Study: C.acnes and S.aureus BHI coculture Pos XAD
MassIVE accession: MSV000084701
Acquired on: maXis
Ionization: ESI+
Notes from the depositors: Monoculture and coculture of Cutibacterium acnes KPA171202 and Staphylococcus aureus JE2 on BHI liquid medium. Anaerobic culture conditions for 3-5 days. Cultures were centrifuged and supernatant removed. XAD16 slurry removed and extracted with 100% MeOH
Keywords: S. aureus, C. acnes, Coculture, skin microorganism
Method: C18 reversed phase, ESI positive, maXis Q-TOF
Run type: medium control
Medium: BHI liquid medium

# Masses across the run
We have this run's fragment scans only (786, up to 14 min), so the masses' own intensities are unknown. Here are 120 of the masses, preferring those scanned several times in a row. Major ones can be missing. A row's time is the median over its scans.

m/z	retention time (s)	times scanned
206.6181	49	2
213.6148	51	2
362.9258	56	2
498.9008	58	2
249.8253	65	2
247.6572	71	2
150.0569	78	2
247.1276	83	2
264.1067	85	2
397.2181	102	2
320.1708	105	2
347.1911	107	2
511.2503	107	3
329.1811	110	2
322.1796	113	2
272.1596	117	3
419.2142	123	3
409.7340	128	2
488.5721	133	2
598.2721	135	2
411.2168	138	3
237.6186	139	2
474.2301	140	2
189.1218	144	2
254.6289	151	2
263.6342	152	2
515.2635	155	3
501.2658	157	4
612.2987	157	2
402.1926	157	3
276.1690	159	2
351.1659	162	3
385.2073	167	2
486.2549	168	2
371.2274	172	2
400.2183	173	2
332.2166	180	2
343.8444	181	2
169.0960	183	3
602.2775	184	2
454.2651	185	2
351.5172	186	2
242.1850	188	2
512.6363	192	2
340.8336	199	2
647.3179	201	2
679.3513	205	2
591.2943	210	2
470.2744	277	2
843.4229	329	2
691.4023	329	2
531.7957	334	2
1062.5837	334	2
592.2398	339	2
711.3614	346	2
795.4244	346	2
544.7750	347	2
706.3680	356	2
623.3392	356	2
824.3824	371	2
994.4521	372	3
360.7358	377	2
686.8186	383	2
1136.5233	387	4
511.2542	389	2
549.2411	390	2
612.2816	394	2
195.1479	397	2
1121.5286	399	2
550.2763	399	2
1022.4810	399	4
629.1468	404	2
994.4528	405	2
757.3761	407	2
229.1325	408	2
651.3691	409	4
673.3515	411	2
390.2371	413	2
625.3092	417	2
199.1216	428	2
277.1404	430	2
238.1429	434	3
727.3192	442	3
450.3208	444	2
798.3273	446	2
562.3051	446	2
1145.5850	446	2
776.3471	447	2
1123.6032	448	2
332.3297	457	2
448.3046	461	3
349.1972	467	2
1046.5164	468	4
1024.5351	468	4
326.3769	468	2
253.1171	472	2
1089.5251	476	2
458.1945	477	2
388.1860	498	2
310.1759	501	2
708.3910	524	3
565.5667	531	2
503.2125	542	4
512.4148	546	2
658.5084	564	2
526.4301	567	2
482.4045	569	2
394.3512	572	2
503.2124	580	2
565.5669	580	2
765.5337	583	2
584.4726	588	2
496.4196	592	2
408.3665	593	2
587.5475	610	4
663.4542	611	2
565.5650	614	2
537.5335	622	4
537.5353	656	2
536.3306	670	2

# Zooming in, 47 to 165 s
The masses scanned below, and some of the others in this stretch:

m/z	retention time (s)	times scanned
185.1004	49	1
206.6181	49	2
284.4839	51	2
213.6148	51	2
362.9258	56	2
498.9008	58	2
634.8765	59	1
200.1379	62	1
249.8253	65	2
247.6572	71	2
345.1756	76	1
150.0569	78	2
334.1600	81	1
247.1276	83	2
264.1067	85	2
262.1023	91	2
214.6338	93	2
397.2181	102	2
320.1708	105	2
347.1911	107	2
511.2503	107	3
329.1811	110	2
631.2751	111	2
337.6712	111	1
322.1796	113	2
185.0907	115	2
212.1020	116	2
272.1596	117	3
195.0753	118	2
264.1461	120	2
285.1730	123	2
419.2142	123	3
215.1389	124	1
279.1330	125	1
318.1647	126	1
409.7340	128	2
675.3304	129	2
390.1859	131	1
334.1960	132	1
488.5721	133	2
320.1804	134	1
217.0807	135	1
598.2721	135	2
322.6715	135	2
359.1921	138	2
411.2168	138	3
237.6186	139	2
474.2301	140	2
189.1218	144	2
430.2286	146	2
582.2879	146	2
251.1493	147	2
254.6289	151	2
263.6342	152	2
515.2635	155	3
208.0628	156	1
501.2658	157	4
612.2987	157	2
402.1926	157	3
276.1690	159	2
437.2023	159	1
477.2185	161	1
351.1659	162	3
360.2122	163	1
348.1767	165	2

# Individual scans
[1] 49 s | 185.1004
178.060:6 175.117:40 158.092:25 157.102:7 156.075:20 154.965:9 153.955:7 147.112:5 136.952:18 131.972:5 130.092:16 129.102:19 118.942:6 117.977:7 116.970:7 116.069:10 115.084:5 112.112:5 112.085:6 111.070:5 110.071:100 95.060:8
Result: Small ions: 116.069 C5H10NO2+. Formula: undetermined. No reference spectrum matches.

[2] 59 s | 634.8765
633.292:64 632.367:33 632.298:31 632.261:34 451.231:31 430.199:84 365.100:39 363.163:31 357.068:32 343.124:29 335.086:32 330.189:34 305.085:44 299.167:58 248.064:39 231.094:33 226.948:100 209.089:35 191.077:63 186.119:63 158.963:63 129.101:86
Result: Reads as salt cluster ion. A better scan would help confirm this.

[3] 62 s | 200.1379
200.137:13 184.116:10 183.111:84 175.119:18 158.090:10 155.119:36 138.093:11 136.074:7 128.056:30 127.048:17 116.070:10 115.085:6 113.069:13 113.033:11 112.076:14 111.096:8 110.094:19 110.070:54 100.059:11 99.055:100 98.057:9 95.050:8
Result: Tentative composition C9H18N3O2+. This spectrum alone may not be enough to confirm it.
Structure candidates for C9H17N3O2 [M+H]+, most likely first:
- 3-(4-aminobutyl)-6-methylpiperazine-2,5-dione, CC1NC(=O)C(CCCCN)NC1=O, p=0.25
- none of these, p=0.75
Fragment ions:
- 99.055: C4H7N2O+
- 110.070: C5H8N3+ (loss of C4H10O2)
- 112.076: C6H10NO+ (loss of C3H8N2O)
- 113.033: C4H5N2O2+ (loss of C5H13N)
- 113.069: C5H9N2O+ (loss of C4H9NO)
- 115.085: C5H11N2O+ (loss of C4H7NO)
- 116.070: C5H10NO2+ (loss of C4H8N2)
- 136.074: C8H10NO+
- 183.111: C9H15N2O2+ (loss of NH3)
- 200.137: C9H18N3O2+ (precursor)

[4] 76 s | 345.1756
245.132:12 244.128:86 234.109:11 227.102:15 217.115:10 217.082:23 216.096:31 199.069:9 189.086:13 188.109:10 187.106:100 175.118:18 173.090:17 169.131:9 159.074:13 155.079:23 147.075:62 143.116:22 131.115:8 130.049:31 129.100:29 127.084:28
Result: Likely formula C14H24N4O6 ([M+H]+, ion C14H25N4O6+).
Fragment ions:
- 130.049: C5H8NO3+
- 143.116: C7H15N2O+
- 147.075: C5H11N2O3+
- 173.090: C7H13N2O3+
- 175.118: C6H15N4O2+
- 187.106: C8H15N2O3+
- 189.086: C7H13N2O4+
- 199.069: C8H11N2O4+
- 216.096: C8H14N3O4+
- 217.082: C11H11N3O2+•
- 217.115: C9H17N2O4+
- 227.102: C10H15N2O4+
- 244.128: C10H18N3O4+

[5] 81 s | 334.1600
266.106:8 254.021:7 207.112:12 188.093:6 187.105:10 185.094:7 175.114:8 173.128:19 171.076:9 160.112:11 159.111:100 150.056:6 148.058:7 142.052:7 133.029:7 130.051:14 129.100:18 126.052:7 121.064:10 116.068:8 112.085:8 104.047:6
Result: Likely formula C13H23N3O7 ([M+H]+, ion C13H24N3O7+).
Structure candidates for C13H23N3O7 [M+H]+, most likely first:
- Ser-Val-Glu, CC(C)C(NC(=O)C(N)CO)C(=O)NC(CCC(=O)O)C(=O)O, p=0.10
- none of these, p=0.90
Fragment ions:
- 121.064: C8H9O+
- 130.051: C8H6N2+•
- 148.058: C5H10NO4+
- 159.111: C7H15N2O2+
- 171.076: C7H11N2O3+
- 173.128: C8H17N2O2+
- 187.105: C8H15N2O3+
- 207.112: C11H15N2O2+

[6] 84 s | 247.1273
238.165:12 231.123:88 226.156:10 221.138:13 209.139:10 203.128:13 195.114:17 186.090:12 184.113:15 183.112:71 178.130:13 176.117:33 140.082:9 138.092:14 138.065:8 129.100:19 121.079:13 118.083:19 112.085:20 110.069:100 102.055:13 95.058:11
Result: Precursor loses CH2O2 + H2O to 183.112. Small ions: 102.055 C4H8NO2+. Formula: undetermined. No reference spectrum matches.

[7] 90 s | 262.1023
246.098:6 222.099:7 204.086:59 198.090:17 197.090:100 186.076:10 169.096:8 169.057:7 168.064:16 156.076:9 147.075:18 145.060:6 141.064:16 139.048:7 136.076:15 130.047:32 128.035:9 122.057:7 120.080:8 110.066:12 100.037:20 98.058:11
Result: Likely formula C9H15N3O6 ([M+H]+, ion C9H16N3O6+).

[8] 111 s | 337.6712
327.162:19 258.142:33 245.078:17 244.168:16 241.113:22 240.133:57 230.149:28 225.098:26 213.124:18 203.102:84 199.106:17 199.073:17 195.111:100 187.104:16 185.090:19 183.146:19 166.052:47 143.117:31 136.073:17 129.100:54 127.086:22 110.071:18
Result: Small ions: 127.086 C6H11N2O+. Formula: undetermined. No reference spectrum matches.

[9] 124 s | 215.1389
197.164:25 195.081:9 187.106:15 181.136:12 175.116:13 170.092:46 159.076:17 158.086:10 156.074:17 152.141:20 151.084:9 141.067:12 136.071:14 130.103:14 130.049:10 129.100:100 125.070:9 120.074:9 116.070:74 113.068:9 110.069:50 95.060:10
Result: Tentative composition C10H19N2O3+. Class: Carboxylic acids and derivatives. May be an in-source fragment.
Fragment ions:
- 95.060: C5H7N2+
- 116.070: C5H10NO2+ (loss of C5H9NO)
- 125.070: C6H9N2O+ (loss of C4H10O2)
- 129.100: C6H13N2O+ (loss of C4H6O2)
- 130.049: C5H8NO3+ (loss of C5H11N)
- 159.076: C6H11N2O3+ (loss of C4H8)
- 187.106: C8H15N2O3+ (loss of C2H4)

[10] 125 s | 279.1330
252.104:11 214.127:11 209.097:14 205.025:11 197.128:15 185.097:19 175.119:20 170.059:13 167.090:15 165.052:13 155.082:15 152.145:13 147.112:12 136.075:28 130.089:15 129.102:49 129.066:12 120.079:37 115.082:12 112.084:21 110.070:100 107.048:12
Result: Small ions: 136.075 C8H10NO+, 129.102 C6H13N2O+, 120.079 C8H10N+, 110.070 C5H8N3+. Formula: undetermined. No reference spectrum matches.

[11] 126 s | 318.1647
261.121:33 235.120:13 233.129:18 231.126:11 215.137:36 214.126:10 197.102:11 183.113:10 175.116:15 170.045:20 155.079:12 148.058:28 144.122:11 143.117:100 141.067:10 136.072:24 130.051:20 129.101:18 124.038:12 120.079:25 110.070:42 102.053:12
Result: Likely formula C13H23N3O6 ([M+H]+, ion C13H24N3O6+).
Structure candidates for C13H23N3O6 [M+H]+, most likely first:
- Leu-Gly-Glu, CC(C)CC(N)C(=O)NCC(=O)NC(CCC(=O)O)C(=O)O, p=0.07
- Gly-Leu-Glu, CC(C)CC(NC(=O)CN)C(=O)NC(CCC(=O)O)C(=O)O, p=0.04
- none of these, p=0.89
Fragment ions:
- 110.070: C5H8N3+
- 120.079: C8H10N+
- 124.038: C6H6NO2+
- 129.101: C6H13N2O+
- 130.051: C8H6N2+•
- 143.117: C7H15N2O+
- 170.045: C10H6N2O+•
- 197.102: C10H15NO3+•
- 215.137: C10H19N2O3+

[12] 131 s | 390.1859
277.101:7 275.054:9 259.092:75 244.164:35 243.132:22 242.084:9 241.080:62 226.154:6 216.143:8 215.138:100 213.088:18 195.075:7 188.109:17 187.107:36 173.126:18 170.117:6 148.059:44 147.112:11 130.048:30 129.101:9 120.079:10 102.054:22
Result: Likely formula C16H27N3O8 ([M+H]+, ion C16H28N3O8+). Class: Polypeptides.
Structure candidates for C16H27N3O8 [M+H]+, most likely first:
- Ile-Glu-Glu, CCC(C)C(N)C(=O)NC(CCC(=O)O)C(=O)NC(CCC(=O)O)C(=O)O, p=0.08
- Leu-Glu-Glu, CC(C)CC(N)C(=O)NC(CCC(=O)O)C(=O)NC(CCC(=O)O)C(=O)O, p=0.08
- none of these, p=0.84
Fragment ions:
- 102.054: C4H8NO2+
- 129.101: C6H13N2O+
- 130.048: C5H8NO3+
- 147.112: C6H15N2O2+
- 148.059: C5H10NO4+
- 170.117: C9H16NO2+
- 187.107: C8H15N2O3+
- 195.075: C9H11N2O3+
- 213.088: C12H11N3O+•
- 215.138: C10H19N2O3+
- 241.080: C10H13N2O5+
- 243.132: C11H19N2O4+
- 244.164: C11H22N3O3+
- 259.092: C10H15N2O6+
- 277.101: C10H17N2O7+

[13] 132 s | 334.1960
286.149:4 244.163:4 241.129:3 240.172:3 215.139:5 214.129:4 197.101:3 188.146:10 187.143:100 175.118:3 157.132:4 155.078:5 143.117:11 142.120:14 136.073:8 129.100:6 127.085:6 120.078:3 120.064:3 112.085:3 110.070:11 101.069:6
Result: Likely formula C14H27N3O6 ([M+H]+, ion C14H28N3O6+). Class: Polypeptides.
Structure candidates for C14H27N3O6 [M+H]+, most likely first:
- Leu-Thr-Thr, CC(C)CC(N)C(=O)NC(C(=O)NC(C(=O)O)C(C)O)C(C)O, p=0.10
- Ile-Thr-Thr, CCC(C)C(N)C(=O)NC(C(=O)NC(C(=O)O)C(C)O)C(C)O, p=0.04
- Thr-Ile-Thr, CCC(C)C(NC(=O)C(N)C(C)O)C(=O)NC(C(=O)O)C(C)O, p=0.04
- none of these, p=0.82
Fragment ions:
- 110.070: C5H8N3+
- 127.085: C6H11N2O+
- 129.100: C6H13N2O+
- 142.120: C8H16NO+
- 143.117: C7H15N2O+
- 187.143: C9H19N2O2+
- 215.139: C10H19N2O3+

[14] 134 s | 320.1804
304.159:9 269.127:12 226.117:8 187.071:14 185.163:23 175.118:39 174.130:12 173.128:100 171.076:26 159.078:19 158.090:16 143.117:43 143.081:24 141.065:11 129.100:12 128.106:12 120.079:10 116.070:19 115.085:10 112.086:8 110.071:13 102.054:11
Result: Likely formula C13H25N3O6 ([M+H]+, ion C13H26N3O6+).
Fragment ions:
- 102.054: C4H8NO2+
- 112.086: C5H10N3+
- 115.085: C5H11N2O+
- 116.070: C5H10NO2+
- 120.079: C8H10N+
- 128.106: C7H14NO+
- 141.065: C6H9N2O2+
- 143.081: C6H11N2O2+
- 143.117: C7H15N2O+
- 159.078: C9H9N3+•
- 171.076: C7H11N2O3+
- 173.128: C8H17N2O2+
- 185.163: C10H21N2O+
- 187.071: C7H11N2O4+
- 226.117: C10H16N3O3+

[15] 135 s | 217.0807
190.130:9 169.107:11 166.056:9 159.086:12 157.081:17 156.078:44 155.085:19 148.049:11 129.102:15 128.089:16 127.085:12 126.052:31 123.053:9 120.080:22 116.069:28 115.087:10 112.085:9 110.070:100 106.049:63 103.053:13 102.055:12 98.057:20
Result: Small ions: 129.102 C6H13N2O+, 116.069 C5H10NO2+, 106.049 C3H8NO3+, 102.055 C4H8NO2+. Formula: undetermined. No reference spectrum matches.

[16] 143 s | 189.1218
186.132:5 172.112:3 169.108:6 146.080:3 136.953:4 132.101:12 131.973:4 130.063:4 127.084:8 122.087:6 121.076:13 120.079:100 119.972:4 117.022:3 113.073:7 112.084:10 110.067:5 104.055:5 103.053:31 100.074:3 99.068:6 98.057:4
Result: Tentative composition C8H17N2O3+. A better scan would help confirm this.

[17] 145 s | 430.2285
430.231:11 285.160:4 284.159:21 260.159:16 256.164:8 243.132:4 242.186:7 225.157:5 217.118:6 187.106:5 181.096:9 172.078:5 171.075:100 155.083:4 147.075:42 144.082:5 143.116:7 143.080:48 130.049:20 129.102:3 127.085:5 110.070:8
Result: Likely formula C18H31N5O7 ([M+H]+, ion C18H32N5O7+).
Fragment ions:
- 110.070: C5H8N3+
- 127.085: C6H11N2O+
- 130.049: C5H8NO3+
- 143.080: C6H11N2O2+
- 143.116: C7H15N2O+
- 147.075: C5H11N2O3+
- 171.075: C7H11N2O3+
- 181.096: C9H13N2O2+
- 187.106: C8H15N2O3+
- 243.132: C11H19N2O4+
- 256.164: C12H22N3O3+
- 260.159: C11H22N3O4+
- 284.159: C13H22N3O4+
- 430.231: C18H32N5O7+ (precursor)

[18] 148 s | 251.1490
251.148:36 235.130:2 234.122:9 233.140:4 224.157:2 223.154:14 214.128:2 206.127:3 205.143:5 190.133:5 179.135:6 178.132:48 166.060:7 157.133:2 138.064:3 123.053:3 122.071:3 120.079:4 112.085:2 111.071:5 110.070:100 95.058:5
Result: Composition C12H19N4O2+; not identified further. Class: Carboxylic acids and derivatives.
Fragment ions:
- 110.070: C5H8N3+
- 166.060: C7H8N3O2+ (loss of C5H11N)
- 178.132: C10H16N3+ (loss of C2H3NO2)
- 190.133: C11H16N3+ (loss of CH3NO2)
- 205.143: C11H17N4+ (loss of CH2O2)
- 223.154: C11H19N4O+ (loss of CO)
- 234.122: C12H16N3O2+ (loss of NH3)
- 251.148: C12H19N4O2+ (precursor)

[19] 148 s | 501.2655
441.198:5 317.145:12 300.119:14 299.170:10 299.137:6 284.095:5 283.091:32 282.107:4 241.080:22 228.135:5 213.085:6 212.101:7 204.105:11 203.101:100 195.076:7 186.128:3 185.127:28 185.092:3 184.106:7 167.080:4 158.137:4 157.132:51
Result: Likely formula C21H36N6O8 ([M+H]+, ion C21H37N6O8+). Class: Polypeptides.
Structure candidates for C21H36N6O8 [M+H]+, most likely first:
- CC(C)CC(NC(=O)C(C)N)C(=O)NC(CC(N)=O)C(=O)N1CCCC1C(=O)NC(CO)C(=O)O (in silico), p=0.07
- CCC(C)C(NC(=O)C(C)N)C(=O)NC(CC(N)=O)C(=O)N1CCCC1C(=O)NC(CO)C(=O)O (in silico), p=0.04
- none of these, p=0.89
Fragment ions:
- 157.132: C8H17N2O+
- 184.106: C8H14N3O2+
- 185.127: C9H17N2O2+
- 195.076: C9H11N2O3+
- 212.101: C9H14N3O3+
- 283.091: C12H15N2O6+
- 300.119: C14H20O7+•

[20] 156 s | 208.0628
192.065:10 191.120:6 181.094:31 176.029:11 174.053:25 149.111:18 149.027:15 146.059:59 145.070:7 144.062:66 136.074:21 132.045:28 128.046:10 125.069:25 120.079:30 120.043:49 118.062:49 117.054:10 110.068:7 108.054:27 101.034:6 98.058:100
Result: Tentative composition C7H14NO4S+. A better scan would help confirm this.

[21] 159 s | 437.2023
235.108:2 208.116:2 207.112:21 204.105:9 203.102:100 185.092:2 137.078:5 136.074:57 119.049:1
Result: Likely formula C20H28N4O7 ([M+H]+, ion C20H29N4O7+). Class: Polypeptides.
Structure candidates for C20H28N4O7 [M+H]+, most likely first:
- CC(N)C(=O)NC(Cc1ccc(O)cc1)C(=O)N1CCCC1C(=O)NC(CO)C(=O)O (in silico), p=0.21
- none of these, p=0.79
Fragment ions:
- 136.074: C8H10NO+
- 203.102: C8H15N2O4+
- 207.112: C11H15N2O2+

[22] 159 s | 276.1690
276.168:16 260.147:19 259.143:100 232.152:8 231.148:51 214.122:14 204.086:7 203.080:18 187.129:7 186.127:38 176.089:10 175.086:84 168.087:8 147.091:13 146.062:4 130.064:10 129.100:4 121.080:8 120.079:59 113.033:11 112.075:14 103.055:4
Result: Composition C15H22N3O2+; not identified further. Class: Carboxylic acids and derivatives.
Fragment ions:
- 112.075: C6H10NO+
- 113.033: C4H5N2O2+
- 120.079: C8H10N+
- 130.064: C9H8N+
- 147.091: C9H11N2+
- 175.086: C10H11N2O+
- 186.127: C13H16N+ (loss of C2H6N2O2)
- 203.080: C11H11N2O2+ (loss of C4H11N)
- 214.122: C14H16NO+ (loss of CH6N2O)
- 231.148: C14H19N2O+ (loss of CH3NO)
- 259.143: C15H19N2O2+ (loss of NH3)
- 276.168: C15H22N3O2+ (precursor)

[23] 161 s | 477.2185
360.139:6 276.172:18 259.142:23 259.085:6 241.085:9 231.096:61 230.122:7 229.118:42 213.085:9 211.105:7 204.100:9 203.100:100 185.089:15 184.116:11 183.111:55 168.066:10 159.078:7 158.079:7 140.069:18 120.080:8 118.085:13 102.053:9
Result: Likely formula C19H32N4O10 ([M+H]+, ion C19H33N4O10+). Class: Polypeptides.
Structure candidates for C19H32N4O10 [M+H]+, most likely first:
- CC(C)C(NC(=O)C(CCC(=O)O)NC(=O)C(CCC(=O)O)NC(=O)C(N)C(C)O)C(=O)O (in silico), p=0.14
- none of these, p=0.86
Fragment ions:
- 102.053: C4H8NO2+
- 118.085: C5H12NO2+
- 120.080: C8H10N+
- 140.069: C7H10NO2+
- 168.066: C11H8N2+•
- 183.111: C9H15N2O2+
- 203.100: C8H15N2O4+
- 204.100: C12H14NO2+
- 211.105: C10H15N2O3+
- 213.085: C9H13N2O4+
- 229.118: C10H17N2O4+
- 231.096: C9H15N2O5+
- 241.085: C15H13O3+
- 259.142: C15H19N2O2+

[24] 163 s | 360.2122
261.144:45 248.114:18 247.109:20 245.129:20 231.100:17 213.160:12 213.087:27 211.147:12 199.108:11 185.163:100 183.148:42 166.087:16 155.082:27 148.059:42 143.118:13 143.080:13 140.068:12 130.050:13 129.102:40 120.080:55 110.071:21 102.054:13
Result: Likely formula C16H29N3O6 ([M+H]+, ion C16H30N3O6+).
Structure candidates for C16H29N3O6 [M+H]+, most likely first:
- Val-Ile-Glu, CCC(C)C(NC(=O)C(N)C(C)C)C(=O)NC(CCC(=O)O)C(=O)O, p=0.07
- Val-Leu-Glu, CC(C)CC(NC(=O)C(N)C(C)C)C(=O)NC(CCC(=O)O)C(=O)O, p=0.05
- none of these, p=0.88
Fragment ions:
- 102.054: C4H8NO2+
- 110.071: C5H8N3+
- 120.080: C8H10N+
- 129.102: C6H13N2O+
- 143.080: C6H11N2O2+
- 148.059: C5H10NO4+
- 183.148: C10H19N2O+
- 185.163: C10H21N2O+
- 213.087: C9H13N2O4+
- 231.100: C14H15O3+
- 248.114: C13H16N2O3+•
- 261.144: C11H21N2O5+ (loss of C5H9NO)

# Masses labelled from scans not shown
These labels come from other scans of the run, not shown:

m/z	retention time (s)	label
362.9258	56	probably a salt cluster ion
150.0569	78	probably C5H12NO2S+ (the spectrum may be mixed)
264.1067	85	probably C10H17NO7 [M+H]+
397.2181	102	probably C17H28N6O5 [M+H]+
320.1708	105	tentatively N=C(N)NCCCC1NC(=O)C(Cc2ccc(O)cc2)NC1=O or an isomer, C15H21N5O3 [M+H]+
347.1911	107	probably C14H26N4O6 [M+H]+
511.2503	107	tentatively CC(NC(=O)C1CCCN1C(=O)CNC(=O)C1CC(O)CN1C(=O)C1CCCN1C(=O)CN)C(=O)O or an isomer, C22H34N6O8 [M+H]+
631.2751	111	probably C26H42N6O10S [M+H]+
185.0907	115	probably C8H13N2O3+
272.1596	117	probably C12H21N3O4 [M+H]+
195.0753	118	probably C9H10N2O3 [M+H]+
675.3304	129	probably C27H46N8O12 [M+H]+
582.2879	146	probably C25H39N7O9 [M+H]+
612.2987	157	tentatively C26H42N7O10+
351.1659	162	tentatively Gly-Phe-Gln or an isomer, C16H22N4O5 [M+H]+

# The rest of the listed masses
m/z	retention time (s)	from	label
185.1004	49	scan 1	unknown
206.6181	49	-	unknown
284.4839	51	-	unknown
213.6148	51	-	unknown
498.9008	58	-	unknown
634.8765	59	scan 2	probably a salt cluster ion
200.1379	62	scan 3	tentatively C9H18N3O2+
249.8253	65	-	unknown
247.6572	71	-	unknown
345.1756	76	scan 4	probably C14H24N4O6 [M+H]+
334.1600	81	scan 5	probably C13H23N3O7 [M+H]+
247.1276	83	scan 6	unknown
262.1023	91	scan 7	probably C9H15N3O6 [M+H]+
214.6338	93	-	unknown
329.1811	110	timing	probably [M+H-H2O]+ of the molecule that gives 347.1911 (C14H26N4O6)
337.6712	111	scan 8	unknown
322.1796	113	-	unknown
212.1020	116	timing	probably [M+NH4]+ of the molecule that gives 195.0753 (C9H10N2O3)
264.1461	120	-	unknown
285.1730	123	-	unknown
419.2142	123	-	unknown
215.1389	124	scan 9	tentatively C10H19N2O3+
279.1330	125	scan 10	unknown
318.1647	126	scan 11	probably C13H23N3O6 [M+H]+
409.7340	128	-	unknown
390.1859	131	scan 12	probably C16H27N3O8 [M+H]+
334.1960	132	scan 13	probably C14H27N3O6 [M+H]+
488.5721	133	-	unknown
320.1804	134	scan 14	probably C13H25N3O6 [M+H]+
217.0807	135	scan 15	unknown
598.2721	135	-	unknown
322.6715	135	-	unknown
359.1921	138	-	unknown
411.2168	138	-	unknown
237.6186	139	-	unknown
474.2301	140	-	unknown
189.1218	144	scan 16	tentatively C8H17N2O3+
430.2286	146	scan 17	probably C18H31N5O7 [M+H]+
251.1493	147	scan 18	C12H19N4O2+
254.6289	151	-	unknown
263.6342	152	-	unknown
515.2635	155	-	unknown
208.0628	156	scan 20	tentatively C7H14NO4S+
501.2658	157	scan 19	probably C21H36N6O8 [M+H]+
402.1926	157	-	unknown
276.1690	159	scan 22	C15H22N3O2+
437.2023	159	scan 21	probably C20H28N4O7 [M+H]+
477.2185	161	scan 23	probably C19H32N4O10 [M+H]+
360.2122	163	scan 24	probably C16H29N3O6 [M+H]+
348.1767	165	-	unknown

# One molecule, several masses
- At 107 s, 2 masses probably come from one molecule, C14H26N4O6: 347.1911 [M+H]+ and 329.1811 [M+H-H2O]+.
- At 118 s, 2 masses probably come from one molecule, C9H10N2O3: 195.0753 [M+H]+ and 212.1020 [M+NH4]+.